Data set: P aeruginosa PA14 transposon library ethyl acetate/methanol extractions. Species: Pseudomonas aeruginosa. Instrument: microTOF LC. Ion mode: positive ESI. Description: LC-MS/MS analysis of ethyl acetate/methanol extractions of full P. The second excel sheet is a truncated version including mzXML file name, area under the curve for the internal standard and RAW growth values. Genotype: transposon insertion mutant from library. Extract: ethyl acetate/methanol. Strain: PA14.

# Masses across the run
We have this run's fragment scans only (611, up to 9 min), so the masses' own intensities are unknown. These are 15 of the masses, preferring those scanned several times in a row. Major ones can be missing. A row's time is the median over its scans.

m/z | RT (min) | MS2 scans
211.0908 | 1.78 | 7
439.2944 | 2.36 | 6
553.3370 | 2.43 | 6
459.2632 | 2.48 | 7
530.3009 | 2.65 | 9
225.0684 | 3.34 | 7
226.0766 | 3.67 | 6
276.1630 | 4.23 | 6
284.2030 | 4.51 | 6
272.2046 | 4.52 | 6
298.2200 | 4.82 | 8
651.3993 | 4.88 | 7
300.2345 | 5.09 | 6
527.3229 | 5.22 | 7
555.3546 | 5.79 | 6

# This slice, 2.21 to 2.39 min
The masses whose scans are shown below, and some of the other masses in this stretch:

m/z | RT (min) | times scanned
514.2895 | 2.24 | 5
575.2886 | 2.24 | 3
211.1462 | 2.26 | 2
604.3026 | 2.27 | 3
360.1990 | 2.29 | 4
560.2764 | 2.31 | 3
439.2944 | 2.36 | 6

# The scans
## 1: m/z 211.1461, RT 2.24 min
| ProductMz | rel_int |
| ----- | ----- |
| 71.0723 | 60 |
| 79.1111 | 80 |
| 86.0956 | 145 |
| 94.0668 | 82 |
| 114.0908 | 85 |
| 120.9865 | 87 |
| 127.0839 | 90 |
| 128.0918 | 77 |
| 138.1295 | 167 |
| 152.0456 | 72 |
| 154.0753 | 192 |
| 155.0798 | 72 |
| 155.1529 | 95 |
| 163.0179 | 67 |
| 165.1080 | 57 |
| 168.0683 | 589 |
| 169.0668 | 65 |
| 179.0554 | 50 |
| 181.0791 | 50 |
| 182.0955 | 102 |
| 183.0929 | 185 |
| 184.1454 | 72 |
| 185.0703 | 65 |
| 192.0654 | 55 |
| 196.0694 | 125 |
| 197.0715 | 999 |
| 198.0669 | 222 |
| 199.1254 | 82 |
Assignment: Best ion formula, uncertain: C11H19N2O2+. This scan alone may not settle the call. Much of the strong signal is not assigned to this ion.

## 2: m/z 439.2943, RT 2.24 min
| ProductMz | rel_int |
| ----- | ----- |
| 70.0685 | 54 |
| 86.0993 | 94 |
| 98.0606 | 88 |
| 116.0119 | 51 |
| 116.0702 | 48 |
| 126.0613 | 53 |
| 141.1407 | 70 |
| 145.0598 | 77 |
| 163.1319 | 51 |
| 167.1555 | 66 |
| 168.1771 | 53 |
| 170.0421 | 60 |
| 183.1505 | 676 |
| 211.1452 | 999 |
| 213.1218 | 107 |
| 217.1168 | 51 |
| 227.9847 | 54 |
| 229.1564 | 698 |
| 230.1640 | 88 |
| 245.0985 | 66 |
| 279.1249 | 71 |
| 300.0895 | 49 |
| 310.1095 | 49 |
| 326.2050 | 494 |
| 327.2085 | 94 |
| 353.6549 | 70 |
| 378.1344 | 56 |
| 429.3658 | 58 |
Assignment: Likely formula C22H38N4O5 ([M+H]+, ion C22H39N4O5+). Confidence 0.90. Class: Polypeptides. This scan alone may not settle the call.
Chance of each structure for C22H38N4O5 [M+H]+:
  CCC(C)C(N)C(=O)N1CCCC1C(=O)NC(CC(C)C)C(=O)N1CCCC1C(=O)O (in silico) 0.06
  CC(C)CC(N)C(=O)N1CCCC1C(=O)NC(CC(C)C)C(=O)N1CCCC1C(=O)O (in silico) 0.06
  CCC(C)C(NC(=O)C1CCCN1C(=O)C(N)CC(C)C)C(=O)N1CCCC1C(=O)O (in silico) 0.04
  none of these 0.84
Peaks:
  m/z 98.0606 C5H8NO+
  m/z 116.0702 C5H10NO2+
  m/z 145.0598 C5H9N2O3+
  m/z 163.1319 C8H19O3+
  m/z 167.1555 C10H19N2+
  m/z 183.1505 C10H19N2O+
  m/z 211.1452 C11H19N2O2+
  m/z 217.1168 C9H17N2O4+
  m/z 230.1640 C14H20N3+
  m/z 279.1249 C15H19O5+
  m/z 326.2050 C16H28N3O4+

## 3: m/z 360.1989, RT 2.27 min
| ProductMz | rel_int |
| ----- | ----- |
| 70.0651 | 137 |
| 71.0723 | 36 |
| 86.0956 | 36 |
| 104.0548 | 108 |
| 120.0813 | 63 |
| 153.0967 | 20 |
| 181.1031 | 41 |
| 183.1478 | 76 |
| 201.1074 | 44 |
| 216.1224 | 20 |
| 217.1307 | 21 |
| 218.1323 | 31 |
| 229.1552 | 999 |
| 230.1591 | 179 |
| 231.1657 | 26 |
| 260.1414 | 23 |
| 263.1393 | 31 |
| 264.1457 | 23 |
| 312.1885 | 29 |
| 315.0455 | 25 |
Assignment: Best ion formula, uncertain: C16H30N3O4S+. This scan alone may not settle the call. Confidence 0.69.
Chance of each structure for C16H29N3O4S [M+H]+:
  Met-Pro-Ile, CCC(C)C(NC(=O)C1CCCN1C(=O)C(N)CCSC)C(=O)O 0.21
  Met-Pro-Leu, CSCCC(N)C(=O)N1CCCC1C(=O)NC(CC(C)C)C(=O)O 0.08
  Leu-Pro-Met, CSCCC(NC(=O)C1CCCN1C(=O)C(N)CC(C)C)C(=O)O 0.03
  none of these 0.68
Peaks:
  m/z 70.0651 C4H8N+
  m/z 120.0813 C8H10N+
  m/z 183.1478 C10H19N2O+
  m/z 201.1074 C9H17N2OS+
  m/z 229.1552 C11H21N2O3+

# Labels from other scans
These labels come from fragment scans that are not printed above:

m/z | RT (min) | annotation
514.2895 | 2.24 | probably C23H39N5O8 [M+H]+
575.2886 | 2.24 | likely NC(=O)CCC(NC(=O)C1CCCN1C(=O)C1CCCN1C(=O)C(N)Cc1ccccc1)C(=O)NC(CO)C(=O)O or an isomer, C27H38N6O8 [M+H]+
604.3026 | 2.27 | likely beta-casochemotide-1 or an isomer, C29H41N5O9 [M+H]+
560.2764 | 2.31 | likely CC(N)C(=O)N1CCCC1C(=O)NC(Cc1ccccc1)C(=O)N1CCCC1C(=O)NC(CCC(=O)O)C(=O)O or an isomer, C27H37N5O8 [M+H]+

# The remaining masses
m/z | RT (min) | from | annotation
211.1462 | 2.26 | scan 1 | tentatively C11H19N2O2+ (the spectrum may be mixed)
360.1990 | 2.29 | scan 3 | tentatively C16H30N3O4S+
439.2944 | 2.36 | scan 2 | probably C22H38N4O5 [M+H]+